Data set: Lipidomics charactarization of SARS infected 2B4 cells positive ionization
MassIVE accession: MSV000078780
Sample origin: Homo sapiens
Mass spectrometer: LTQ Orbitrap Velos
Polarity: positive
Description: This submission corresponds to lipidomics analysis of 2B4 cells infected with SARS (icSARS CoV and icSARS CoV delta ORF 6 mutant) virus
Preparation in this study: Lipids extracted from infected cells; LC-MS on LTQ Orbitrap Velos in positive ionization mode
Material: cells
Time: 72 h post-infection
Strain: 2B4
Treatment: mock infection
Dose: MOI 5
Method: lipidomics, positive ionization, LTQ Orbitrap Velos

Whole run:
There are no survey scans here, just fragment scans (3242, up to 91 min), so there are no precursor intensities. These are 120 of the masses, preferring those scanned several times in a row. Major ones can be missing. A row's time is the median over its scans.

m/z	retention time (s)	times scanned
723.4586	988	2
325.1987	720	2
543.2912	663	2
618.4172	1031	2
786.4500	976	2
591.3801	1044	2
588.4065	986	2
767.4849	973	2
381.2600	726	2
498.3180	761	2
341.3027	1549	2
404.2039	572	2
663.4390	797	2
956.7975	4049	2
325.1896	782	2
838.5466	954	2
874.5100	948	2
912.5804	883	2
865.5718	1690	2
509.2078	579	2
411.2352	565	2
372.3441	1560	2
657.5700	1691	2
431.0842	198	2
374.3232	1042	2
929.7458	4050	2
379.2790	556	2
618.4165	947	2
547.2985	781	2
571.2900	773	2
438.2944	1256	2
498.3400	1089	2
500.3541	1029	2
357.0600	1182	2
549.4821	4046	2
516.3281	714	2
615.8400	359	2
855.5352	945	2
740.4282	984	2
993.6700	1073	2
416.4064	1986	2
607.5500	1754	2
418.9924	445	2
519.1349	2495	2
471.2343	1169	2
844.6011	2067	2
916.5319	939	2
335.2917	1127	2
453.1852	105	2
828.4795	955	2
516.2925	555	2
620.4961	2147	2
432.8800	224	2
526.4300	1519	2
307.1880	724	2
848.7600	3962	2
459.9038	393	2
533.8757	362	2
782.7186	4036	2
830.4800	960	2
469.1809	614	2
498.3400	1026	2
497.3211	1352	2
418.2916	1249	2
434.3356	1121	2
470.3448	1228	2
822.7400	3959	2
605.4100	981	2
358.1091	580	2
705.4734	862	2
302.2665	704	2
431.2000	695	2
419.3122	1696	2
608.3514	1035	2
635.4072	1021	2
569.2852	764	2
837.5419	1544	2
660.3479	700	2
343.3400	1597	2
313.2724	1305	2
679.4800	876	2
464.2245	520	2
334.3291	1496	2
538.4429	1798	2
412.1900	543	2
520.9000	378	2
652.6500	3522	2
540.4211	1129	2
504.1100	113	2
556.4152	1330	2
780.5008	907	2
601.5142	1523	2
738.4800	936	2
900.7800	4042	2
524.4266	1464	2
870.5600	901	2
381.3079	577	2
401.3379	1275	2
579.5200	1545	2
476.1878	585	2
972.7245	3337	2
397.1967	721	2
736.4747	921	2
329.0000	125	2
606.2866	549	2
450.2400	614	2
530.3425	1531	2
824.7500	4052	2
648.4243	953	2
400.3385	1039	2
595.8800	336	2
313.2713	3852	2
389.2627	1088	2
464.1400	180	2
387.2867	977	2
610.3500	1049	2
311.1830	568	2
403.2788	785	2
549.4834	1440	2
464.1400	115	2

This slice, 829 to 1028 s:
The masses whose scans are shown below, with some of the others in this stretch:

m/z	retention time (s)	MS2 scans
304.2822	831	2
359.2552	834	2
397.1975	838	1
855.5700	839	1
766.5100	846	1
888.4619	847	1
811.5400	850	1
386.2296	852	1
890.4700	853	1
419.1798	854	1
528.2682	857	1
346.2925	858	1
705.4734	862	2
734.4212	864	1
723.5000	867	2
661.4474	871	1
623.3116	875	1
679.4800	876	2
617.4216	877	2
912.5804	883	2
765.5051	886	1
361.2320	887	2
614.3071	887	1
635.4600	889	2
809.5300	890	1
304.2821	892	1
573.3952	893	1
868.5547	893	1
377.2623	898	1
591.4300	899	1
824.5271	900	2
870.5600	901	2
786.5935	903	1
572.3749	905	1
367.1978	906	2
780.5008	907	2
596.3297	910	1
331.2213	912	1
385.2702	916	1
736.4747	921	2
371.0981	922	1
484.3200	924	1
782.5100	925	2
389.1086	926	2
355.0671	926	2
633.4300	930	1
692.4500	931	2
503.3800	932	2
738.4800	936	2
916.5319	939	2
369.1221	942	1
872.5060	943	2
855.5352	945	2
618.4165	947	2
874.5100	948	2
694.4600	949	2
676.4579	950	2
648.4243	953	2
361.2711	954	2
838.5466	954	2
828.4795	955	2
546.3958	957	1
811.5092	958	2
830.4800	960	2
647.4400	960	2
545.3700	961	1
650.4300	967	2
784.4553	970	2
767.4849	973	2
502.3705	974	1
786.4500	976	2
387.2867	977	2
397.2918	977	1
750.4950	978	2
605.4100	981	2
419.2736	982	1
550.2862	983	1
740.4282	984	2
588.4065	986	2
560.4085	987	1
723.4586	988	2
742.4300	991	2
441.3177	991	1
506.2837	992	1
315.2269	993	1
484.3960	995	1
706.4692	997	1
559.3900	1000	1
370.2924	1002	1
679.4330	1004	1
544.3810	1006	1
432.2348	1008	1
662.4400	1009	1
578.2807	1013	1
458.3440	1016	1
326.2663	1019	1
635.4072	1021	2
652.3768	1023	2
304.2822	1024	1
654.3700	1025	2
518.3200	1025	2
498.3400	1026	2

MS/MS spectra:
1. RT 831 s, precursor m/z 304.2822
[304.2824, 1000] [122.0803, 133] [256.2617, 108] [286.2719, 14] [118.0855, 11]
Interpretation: Tentatively N,N-bis(2-hydroxyethyl)tridecan-1-amine oxide, CCCCCCCCCCCCC[N+]([O-])(CCO)CCO or a related isomer (C17H37NO3, [M+H]+).
Ranked candidates for C17H37NO3 [M+H]+: N,N-bis(2-hydroxyethyl)tridecan-1-amine oxide, CCCCCCCCCCCCC[N+]([O-])(CCO)CCO (39%) | none of these (61%)
Peak formulas, by exact mass: 118.0855 C5H12NO2+ | 122.0803 C4H12NO3+ | 256.2617 C16H34NO+ (CH4O2 lost) | 286.2719 C17H36NO2+ (H2O lost) | 304.2824 C17H38NO3+ precursor

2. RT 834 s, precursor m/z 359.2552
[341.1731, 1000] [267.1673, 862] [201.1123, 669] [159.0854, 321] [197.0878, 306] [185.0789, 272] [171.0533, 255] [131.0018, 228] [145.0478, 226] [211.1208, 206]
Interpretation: Ion formula probably C23H35O3+. Some main peaks are unassigned, so the spectrum may be mixed.

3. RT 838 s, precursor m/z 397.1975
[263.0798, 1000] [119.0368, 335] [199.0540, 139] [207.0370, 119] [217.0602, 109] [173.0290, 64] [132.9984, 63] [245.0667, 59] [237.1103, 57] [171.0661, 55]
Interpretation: Ion formula C24H29O5+; adduct and structure open. A better scan would help confirm this. Some main peaks are unassigned, so the spectrum may be mixed.

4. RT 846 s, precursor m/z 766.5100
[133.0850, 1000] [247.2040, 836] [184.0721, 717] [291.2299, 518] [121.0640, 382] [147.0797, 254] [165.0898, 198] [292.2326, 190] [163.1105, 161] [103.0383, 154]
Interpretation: Fragments with one fitting formula: 103.0383 C4H7O3+. No formula scored well. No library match.

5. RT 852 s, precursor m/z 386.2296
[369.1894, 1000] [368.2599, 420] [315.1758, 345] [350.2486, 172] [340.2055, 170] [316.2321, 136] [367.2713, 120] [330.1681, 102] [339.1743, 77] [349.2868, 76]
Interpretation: Ion formula probably C23H32NO4+. Some main peaks are unassigned, so the spectrum may be mixed.

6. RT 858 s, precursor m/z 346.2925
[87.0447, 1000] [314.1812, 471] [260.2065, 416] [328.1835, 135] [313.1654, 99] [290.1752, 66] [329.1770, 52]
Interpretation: Ion formula probably C19H40NO4+. A better scan would help confirm this.

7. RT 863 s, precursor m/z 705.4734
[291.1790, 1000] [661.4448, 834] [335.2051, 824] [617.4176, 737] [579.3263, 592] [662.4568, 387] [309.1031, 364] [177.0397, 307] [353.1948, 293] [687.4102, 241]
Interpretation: Likely formula C37H68O12 ([M+H]+, ion C37H69O12+). A better scan would help confirm this.
Ranked candidates for C37H68O12 [M+H]+: CCCCCCCCCc1ccc(OCCOCCOCCOCCOCCOCCOCCOCCOCCOCCOCCO)cc1 (38%) | none of these (62%)
Peak formulas, by exact mass: 291.1790 C14H27O6+ | 335.2051 C16H31O7+ | 353.1948 C19H29O6+ | 617.4176 C33H61O10+ (C4H8O2 lost) | 661.4448 C35H65O11+ (C2H4O lost)

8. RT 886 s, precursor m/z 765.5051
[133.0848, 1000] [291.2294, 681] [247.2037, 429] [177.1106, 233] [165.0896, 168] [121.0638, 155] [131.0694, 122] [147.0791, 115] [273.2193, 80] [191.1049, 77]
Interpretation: Ion formula probably C38H73N2O13+.
Peak formulas, by exact mass: 121.0638 C8H9O+ | 131.0694 C6H11O3+ | 133.0848 C6H13O3+ | 147.0791 C10H11O+ | 165.0896 C10H13O2+ | 177.1106 C8H17O4+ | 191.1049 C12H15O2+ | 247.2037 C17H27O+ | 273.2193 C19H29O+ | 291.2294 C19H31O2+

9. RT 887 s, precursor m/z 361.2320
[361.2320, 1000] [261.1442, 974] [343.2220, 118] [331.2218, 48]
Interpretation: Likely formula C20H34O4 ([M+Na]+, ion C20H34NaO4+). Another ion of the same compound would help confirm this.
Peak formulas, by exact mass: 261.1442 C14H22NaO3+ | 331.2218 C19H32NaO3+ (CH2O lost) | 343.2220 C20H32NaO3+ (H2O lost) | 361.2320 C20H34NaO4+ precursor

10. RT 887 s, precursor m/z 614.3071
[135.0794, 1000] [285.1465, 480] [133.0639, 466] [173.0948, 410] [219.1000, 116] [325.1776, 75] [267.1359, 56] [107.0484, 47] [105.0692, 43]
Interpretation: Tentatively CC(C)(c1ccc(OCC(O)COc2ccc(Cc3ccc(OCC4CO4)cc3)cc2)cc1)c1ccc(OCC2CO2)cc1 or a related isomer (C37H40O7, [M+NH4]+).
Peak formulas, by exact mass: 105.0692 C8H9+ | 107.0484 C7H7O+ | 133.0639 C9H9O+ | 135.0794 C9H11O+ | 173.0948 C12H13O+ | 219.1000 C13H15O3+ | 267.1359 C18H19O2+ | 285.1465 C18H21O3+ | 325.1776 C21H25O3+

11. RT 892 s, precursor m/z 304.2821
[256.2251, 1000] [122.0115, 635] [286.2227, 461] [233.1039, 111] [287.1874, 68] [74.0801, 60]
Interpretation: Ion formula probably C17H38NO3+. A better scan would help confirm this.

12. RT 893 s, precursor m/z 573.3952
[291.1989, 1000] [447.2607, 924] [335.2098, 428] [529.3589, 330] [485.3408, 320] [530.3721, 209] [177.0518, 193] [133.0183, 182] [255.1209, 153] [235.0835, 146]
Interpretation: Ion formula probably C31H57O9+. A better scan would help confirm this. Some main peaks are unassigned, so the spectrum may be mixed.

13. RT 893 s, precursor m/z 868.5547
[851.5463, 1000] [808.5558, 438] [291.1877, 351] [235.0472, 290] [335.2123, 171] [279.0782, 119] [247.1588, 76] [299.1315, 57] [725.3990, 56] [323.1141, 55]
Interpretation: Ion formula C43H82NO16+; adduct and structure open. A better scan would help confirm this. Some main peaks are unassigned, so the spectrum may be mixed.

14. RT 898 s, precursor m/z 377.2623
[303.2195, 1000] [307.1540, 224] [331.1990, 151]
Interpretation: Ion formula probably C21H38NaO4+. A better scan would help confirm this. Some main peaks are unassigned, so the spectrum may be mixed.

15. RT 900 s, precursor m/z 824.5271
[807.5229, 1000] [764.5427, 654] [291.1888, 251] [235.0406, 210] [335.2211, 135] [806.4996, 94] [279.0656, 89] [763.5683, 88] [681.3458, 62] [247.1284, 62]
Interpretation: Ion formula C41H78NO15+; adduct and structure open. A better scan would help confirm this.
Peak formulas, by exact mass: 335.2211 C20H31O4+ | 807.5229 C41H77NO14+•

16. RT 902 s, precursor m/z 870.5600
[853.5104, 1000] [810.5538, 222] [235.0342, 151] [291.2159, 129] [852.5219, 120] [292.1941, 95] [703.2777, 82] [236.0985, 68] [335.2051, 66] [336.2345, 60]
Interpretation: Ion formula probably C43H82NO16+. What was isolated is the M+2 isotope of that ion.

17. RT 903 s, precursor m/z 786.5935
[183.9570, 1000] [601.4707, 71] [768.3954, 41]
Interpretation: Ion formula probably C44H85NO8P+.

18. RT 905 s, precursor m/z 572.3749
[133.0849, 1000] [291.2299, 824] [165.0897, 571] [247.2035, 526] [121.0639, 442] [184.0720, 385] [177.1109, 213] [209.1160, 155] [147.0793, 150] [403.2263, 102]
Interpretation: Candidate ion formulas, none certain: C30H54NO9+, score 0.46. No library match.

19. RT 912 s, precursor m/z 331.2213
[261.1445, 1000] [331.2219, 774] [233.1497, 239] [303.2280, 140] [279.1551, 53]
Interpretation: Mass differences fit CO to 303.2280. Candidate ion formulas, none certain: C19H32NaO3+, score 0.27. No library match.

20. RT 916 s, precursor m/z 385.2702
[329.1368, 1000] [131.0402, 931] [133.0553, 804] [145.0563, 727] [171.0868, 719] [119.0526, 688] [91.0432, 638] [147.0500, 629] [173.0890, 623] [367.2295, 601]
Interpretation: Ion formula probably C25H37O3+. A better scan would help confirm this. Some main peaks are unassigned, so the spectrum may be mixed.

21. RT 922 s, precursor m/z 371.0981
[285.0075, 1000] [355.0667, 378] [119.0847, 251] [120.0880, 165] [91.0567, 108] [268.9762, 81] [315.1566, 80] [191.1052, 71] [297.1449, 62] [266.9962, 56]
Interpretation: Reads as siloxane background ion. A better scan would help confirm this.

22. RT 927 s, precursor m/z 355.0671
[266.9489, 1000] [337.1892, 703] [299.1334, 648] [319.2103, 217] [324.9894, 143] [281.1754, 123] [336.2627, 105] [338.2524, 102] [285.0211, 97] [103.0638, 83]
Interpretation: Reads as siloxane background ion. A better scan would help confirm this.

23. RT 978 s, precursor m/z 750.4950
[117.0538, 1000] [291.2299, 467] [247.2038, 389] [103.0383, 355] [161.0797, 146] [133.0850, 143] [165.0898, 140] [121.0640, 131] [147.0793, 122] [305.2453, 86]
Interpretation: [M+NH4]+ of C38H68O13, probably CCCCCCCCCc1ccc(OCCOCCOCCOCCOCCOCCOCCOCCOCCOCCOCC(=O)OC)cc1.
Ranked candidates for C38H68O13 [M+NH4]+: CCCCCCCCCc1ccc(OCCOCCOCCOCCOCCOCCOCCOCCOCCOCCOCC(=O)OC)cc1 (72%) | CCCCCCCCCc1ccc(OCCOCCOCCOCCOCCOCCOCCOCCOCCOCCOCCC(=O)O)cc1 (5%) | none of these (23%)
Peak formulas, by exact mass: 103.0383 C4H7O3+ (piece *COCC(=O)OC) | 117.0538 C5H9O3+ (piece *CCOCC(=O)OC) | 121.0640 C8H9O+ | 133.0850 C6H13O3+ | 147.0793 C10H11O+ | 161.0797 C7H13O4+ (piece *CCOCCOCC(=O)OC) | 165.0898 C10H13O2+ | 247.2038 C17H27O+ (piece *CCOc1ccc(CCCCCCCCC)cc1) | 291.2299 C19H31O2+ (piece *CCOCCOc1ccc(CCCCCCCCC)cc1) | 305.2453 C20H33O2+

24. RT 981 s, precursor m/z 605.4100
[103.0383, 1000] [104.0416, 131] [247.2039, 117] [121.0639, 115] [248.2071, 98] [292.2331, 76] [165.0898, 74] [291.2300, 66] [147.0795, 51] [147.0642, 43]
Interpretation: Fragments with one fitting formula: 103.0383 C4H7O3+. Candidate ion formulas, none certain: C34H57N2O7+, score 0.18. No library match.

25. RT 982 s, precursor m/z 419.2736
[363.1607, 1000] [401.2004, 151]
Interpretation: Ion formula probably C23H40NaO5+. Another ion of the same compound would help confirm this.

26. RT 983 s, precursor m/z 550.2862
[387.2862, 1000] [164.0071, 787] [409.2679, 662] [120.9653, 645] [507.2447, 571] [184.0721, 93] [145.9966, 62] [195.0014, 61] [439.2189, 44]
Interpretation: Ion formula C27H46NNaO7P+; adduct and structure open.
Peak formulas, by exact mass: 145.9966 C2H6NNaO3P+ | 164.0071 C2H8NNaO4P+ | 195.0014 C3H9NaO6P+ | 409.2679 C25H38NaO3+ | 507.2447 C25H41NaO7P+ (C2H5N lost)

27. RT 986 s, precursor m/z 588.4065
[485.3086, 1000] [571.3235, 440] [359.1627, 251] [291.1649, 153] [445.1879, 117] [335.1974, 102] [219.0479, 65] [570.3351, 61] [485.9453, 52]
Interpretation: Likely formula C31H54O9 ([M+NH4]+, ion C31H58NO9+). A better scan would help confirm this.
Ranked candidates for C31H54O9 [M+NH4]+: CCCCCCCCCc1ccc(OCCOCCOCCOCCOCCOCCOCCC(=O)OC)cc1 (34%) | CCCCCCCCCc1ccc(OCCOCCOCCOCCOCCOCCOCCCC(=O)O)cc1 (11%) | none of these (55%)
Peak formulas, by exact mass: 219.0479 C8H11O7+ | 485.3086 C26H45O8+

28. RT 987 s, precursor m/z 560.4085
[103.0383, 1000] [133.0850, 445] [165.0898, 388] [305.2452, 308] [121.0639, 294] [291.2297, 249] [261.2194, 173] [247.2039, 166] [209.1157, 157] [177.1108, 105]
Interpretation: Ion formula probably C30H58NO8+.
Ranked candidates for C30H54O8 [M+NH4]+: CCCCCCCCCCc1ccc(OCCOCCOCCOCCOCCOCCOCCO)cc1 (in silico) (7%) | CCCCCCCC(C)(C)c1ccc(OCCOCCOCCOCCOCCOCCOCCO)cc1 (in silico) (3%) | none of these (90%)
Peak formulas, by exact mass: 103.0383 C4H7O3+ | 121.0639 C8H9O+ | 165.0898 C10H13O2+ | 209.1157 C12H17O3+ | 247.2039 C17H27O+ | 261.2194 C18H29O+ | 291.2297 C19H31O2+ | 305.2452 C20H33O2+

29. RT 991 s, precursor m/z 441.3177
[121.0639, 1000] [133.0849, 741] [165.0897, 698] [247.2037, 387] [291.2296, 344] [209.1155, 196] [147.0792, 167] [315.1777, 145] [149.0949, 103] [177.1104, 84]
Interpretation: Tentatively CCCCCCCCCc1ccc(OCCOCCOCCOCCOCCO)cc1 or a related isomer (C25H44O6, [M+H]+).
Ranked candidates for C25H44O6 [M+H]+: CCCCCCCCCc1ccc(OCCOCCOCCOCCOCCO)cc1 (11%) | CCCCCCC(C)(C)c1ccc(OCCOCCOCCOCCOCCO)cc1 (9%) | CCC(C)CCC(CC)c1ccc(OCCOCCOCCOCCOCCO)cc1 (4%) | none of these (76%)
Peak formulas, by exact mass: 121.0639 C8H9O+ | 147.0792 C10H11O+ | 149.0949 C10H13O+ | 165.0897 C10H13O2+ | 209.1155 C12H17O3+ | 247.2037 C17H27O+ | 291.2296 C19H31O2+ | 315.1777 C16H27O6+

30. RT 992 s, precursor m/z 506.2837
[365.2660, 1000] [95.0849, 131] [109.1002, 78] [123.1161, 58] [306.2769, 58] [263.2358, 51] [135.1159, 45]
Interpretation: Ion formula C24H45NO8P+; adduct and structure open.
Peak formulas, by exact mass: 95.0849 C7H11+ | 109.1002 C8H13+ | 123.1161 C9H15+ | 135.1159 C10H15+ | 263.2358 C18H31O+ | 306.2769 C20H36NO+ | 365.2660 C22H37O4+

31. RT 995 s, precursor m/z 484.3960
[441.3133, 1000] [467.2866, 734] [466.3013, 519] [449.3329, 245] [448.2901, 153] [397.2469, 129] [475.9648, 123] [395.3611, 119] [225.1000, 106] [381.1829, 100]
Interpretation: Ion formula probably C28H54NO5+. A better scan would help confirm this. Some main peaks are unassigned, so the spectrum may be mixed.

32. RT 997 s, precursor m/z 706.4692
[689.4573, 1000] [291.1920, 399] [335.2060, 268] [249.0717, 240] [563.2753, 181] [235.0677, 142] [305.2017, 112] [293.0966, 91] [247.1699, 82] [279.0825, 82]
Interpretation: Ion formula probably C36H68NO12+. A better scan would help confirm this. Some main peaks are unassigned, so the spectrum may be mixed.

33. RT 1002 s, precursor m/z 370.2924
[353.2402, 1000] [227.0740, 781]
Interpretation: Ion formula probably C21H40NO4+. Some main peaks are unassigned, so the spectrum may be mixed.

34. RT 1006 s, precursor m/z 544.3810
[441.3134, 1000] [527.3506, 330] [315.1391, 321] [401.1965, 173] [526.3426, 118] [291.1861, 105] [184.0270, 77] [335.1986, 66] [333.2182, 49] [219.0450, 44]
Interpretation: Ion formula probably C29H54NO8+. A better scan would help confirm this. Some main peaks are unassigned, so the spectrum may be mixed.

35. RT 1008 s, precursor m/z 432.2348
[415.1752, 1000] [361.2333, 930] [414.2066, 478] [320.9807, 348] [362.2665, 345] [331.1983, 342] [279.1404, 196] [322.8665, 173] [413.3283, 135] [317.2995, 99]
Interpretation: Ion formula probably C24H34NO6+. A better scan would help confirm this.

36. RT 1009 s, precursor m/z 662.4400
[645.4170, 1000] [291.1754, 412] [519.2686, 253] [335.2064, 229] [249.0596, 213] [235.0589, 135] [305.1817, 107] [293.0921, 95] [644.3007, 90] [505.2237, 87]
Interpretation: Ion formula probably C34H64NO11+. A better scan would help confirm this.
Peak formulas, by exact mass: 235.0589 C12H11O5+ | 249.0596 C9H13O8+ | 335.2064 C19H29NO4+• | 645.4170 C34H61O11+ (NH3 lost)

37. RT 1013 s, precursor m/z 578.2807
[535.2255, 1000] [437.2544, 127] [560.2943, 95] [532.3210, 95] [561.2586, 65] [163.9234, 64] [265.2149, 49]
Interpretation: Ion formula probably C28H46NNaO8P+.
Peak formulas, by exact mass: 265.2149 C17H29O2+ | 535.2255 C25H39NNaO8P+•

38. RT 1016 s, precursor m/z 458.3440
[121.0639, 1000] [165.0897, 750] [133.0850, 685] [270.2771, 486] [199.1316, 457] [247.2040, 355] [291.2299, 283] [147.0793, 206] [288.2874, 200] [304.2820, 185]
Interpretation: Ion formula C25H48NO6+; adduct and structure open.
Peak formulas, by exact mass: 121.0639 C8H9O+ | 147.0793 C10H11O+ | 165.0897 C10H13O2+ | 199.1316 C11H19O3+ | 247.2040 C17H27O+ | 270.2771 C17H36NO+ | 288.2874 C17H38NO2+ | 304.2820 C17H38NO3+

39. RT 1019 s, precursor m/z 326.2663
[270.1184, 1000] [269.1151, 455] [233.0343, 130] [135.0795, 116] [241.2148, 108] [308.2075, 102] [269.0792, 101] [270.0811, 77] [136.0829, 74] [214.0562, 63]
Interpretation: Ion formula probably C17H37NNaO3+. Another ion of the same compound would help confirm this.

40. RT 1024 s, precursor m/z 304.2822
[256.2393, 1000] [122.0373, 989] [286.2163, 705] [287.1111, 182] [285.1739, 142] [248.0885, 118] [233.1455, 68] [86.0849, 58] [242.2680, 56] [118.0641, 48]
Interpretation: Ion formula C17H38NO3+; adduct and structure open. A better scan would help confirm this.

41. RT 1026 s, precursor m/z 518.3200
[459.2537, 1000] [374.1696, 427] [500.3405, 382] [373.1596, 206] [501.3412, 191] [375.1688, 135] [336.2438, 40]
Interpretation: Ion formula probably C26H49NO7P+. A better scan would help confirm this.

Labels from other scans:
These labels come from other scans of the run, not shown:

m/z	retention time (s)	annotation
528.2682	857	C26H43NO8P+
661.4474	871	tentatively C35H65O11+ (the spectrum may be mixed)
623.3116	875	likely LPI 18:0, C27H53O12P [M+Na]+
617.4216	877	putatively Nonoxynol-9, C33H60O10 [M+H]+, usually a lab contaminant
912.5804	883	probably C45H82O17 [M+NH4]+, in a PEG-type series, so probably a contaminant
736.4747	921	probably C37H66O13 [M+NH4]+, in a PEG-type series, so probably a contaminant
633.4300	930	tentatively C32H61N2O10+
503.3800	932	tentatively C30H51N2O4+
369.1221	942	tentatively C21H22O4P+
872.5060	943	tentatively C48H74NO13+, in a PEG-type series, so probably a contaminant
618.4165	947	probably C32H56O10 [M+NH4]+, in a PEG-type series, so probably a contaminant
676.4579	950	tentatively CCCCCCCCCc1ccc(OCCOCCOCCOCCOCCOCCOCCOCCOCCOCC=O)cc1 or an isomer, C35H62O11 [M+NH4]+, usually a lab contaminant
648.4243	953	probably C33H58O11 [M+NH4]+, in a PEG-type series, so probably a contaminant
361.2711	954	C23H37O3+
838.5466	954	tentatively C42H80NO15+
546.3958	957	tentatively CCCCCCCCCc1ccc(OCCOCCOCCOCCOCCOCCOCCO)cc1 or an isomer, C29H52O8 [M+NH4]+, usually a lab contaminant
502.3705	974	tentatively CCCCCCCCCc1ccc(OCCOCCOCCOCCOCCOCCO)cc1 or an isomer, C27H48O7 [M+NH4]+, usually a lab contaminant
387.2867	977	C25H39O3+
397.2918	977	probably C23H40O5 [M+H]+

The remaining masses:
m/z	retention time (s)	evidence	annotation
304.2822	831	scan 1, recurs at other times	tentatively N,N-bis(2-hydroxyethyl)tridecan-1-amine oxide or an isomer, C17H37NO3 [M+H]+, usually a lab contaminant (perhaps background, or a peak's tail)
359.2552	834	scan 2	tentatively C23H35O3+ (the spectrum may be mixed)
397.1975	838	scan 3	probably C24H29O5+ (the spectrum may be mixed)
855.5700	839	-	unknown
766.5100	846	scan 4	unknown
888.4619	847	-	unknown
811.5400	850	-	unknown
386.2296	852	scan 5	tentatively C23H32NO4+ (the spectrum may be mixed)
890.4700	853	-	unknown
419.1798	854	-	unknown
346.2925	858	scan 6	tentatively C19H40NO4+
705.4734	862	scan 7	probably C37H68O12 [M+H]+
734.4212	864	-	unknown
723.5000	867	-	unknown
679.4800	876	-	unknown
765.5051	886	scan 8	tentatively C38H73N2O13+
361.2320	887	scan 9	probably C20H34O4 [M+Na]+
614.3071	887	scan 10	tentatively CC(C)(c1ccc(OCC(O)COc2ccc(Cc3ccc(OCC4CO4)cc3)cc2)cc1)c1ccc(OCC2CO2)cc1 or an isomer, C37H40O7 [M+NH4]+
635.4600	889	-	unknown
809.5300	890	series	probably a PEG-type polymer or detergent, one of a series with steps of C2H4O
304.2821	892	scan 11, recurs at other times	tentatively C17H38NO3+ (perhaps background, or a peak's tail)
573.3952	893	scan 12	tentatively C31H57O9+ (the spectrum may be mixed)
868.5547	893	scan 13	probably C43H82NO16+ (the spectrum may be mixed), in a PEG-type series, so probably a contaminant
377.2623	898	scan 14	tentatively C21H38NaO4+ (the spectrum may be mixed)
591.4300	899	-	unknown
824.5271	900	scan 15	probably C41H78NO15+, in a PEG-type series, so probably a contaminant
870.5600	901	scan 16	perhaps an isotope peak of C43H82NO16+
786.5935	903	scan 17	tentatively C44H85NO8P+
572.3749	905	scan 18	unknown
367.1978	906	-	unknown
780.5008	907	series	probably a PEG-type polymer or detergent, one of a series with steps of C2H4O
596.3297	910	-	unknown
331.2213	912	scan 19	unknown
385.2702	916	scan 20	tentatively C25H37O3+ (the spectrum may be mixed)
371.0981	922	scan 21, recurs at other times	probably a siloxane background ion (perhaps background, or a peak's tail)
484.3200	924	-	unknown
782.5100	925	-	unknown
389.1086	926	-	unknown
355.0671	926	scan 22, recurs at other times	probably a siloxane background ion (perhaps background, or a peak's tail)
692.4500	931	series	probably a PEG-type polymer or detergent, one of a series with steps of C2H4O
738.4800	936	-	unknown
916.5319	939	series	probably a PEG-type polymer or detergent, one of a series with steps of C2H4O
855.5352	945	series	probably a PEG-type polymer or detergent, one of a series with steps of C2H4O
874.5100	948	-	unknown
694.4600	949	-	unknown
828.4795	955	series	probably a PEG-type polymer or detergent, one of a series with steps of C2H4O
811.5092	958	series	probably a PEG-type polymer or detergent, one of a series with steps of C2H4O
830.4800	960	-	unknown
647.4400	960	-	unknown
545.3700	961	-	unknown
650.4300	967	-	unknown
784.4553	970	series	probably a PEG-type polymer or detergent, one of a series with steps of C2H4O
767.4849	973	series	probably a PEG-type polymer or detergent, one of a series with steps of C2H4O
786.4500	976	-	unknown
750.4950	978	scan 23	likely CCCCCCCCCc1ccc(OCCOCCOCCOCCOCCOCCOCCOCCOCCOCCOCC(=O)OC)cc1, C38H68O13 [M+NH4]+, usually a lab contaminant
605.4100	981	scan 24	unknown
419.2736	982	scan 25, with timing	probably [M+Na]+ of the molecule that gives 397.2918 (C23H40O5)
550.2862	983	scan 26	C27H46NNaO7P+
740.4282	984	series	probably a PEG-type polymer or detergent, one of a series with steps of C2H4O
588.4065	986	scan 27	probably C31H54O9 [M+NH4]+
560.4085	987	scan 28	tentatively C30H58NO8+
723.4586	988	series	probably a PEG-type polymer or detergent, one of a series with steps of C2H4O
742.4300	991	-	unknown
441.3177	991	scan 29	tentatively CCCCCCCCCc1ccc(OCCOCCOCCOCCOCCO)cc1 or an isomer, C25H44O6 [M+H]+, usually a lab contaminant
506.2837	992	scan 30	C24H45NO8P+
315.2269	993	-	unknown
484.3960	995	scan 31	tentatively C28H54NO5+ (the spectrum may be mixed)
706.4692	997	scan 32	tentatively C36H68NO12+ (the spectrum may be mixed), in a PEG-type series, so probably a contaminant
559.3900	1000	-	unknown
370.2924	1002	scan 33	tentatively C21H40NO4+ (the spectrum may be mixed)
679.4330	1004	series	probably a PEG-type polymer or detergent, one of a series with steps of C2H4O
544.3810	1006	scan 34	tentatively C29H54NO8+ (the spectrum may be mixed)
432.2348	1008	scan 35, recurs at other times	tentatively C24H34NO6+ (perhaps background, or a peak's tail)
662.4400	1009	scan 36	tentatively C34H64NO11+, in a PEG-type series, so probably a contaminant
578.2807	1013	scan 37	tentatively C28H46NNaO8P+
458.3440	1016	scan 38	C25H48NO6+
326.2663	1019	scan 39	tentatively C17H37NNaO3+
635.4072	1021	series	probably a PEG-type polymer or detergent, one of a series with steps of C2H4O
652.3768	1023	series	probably a PEG-type polymer or detergent, one of a series with steps of C2H4O
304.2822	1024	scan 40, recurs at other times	probably C17H38NO3+ (perhaps background, or a peak's tail)
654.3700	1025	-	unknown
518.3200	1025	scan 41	tentatively C26H49NO7P+
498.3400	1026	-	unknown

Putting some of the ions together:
- At 977 s, 2 masses probably come from one molecule, C23H40O5: 397.2918 [M+H]+ and 419.2736 [M+Na]+.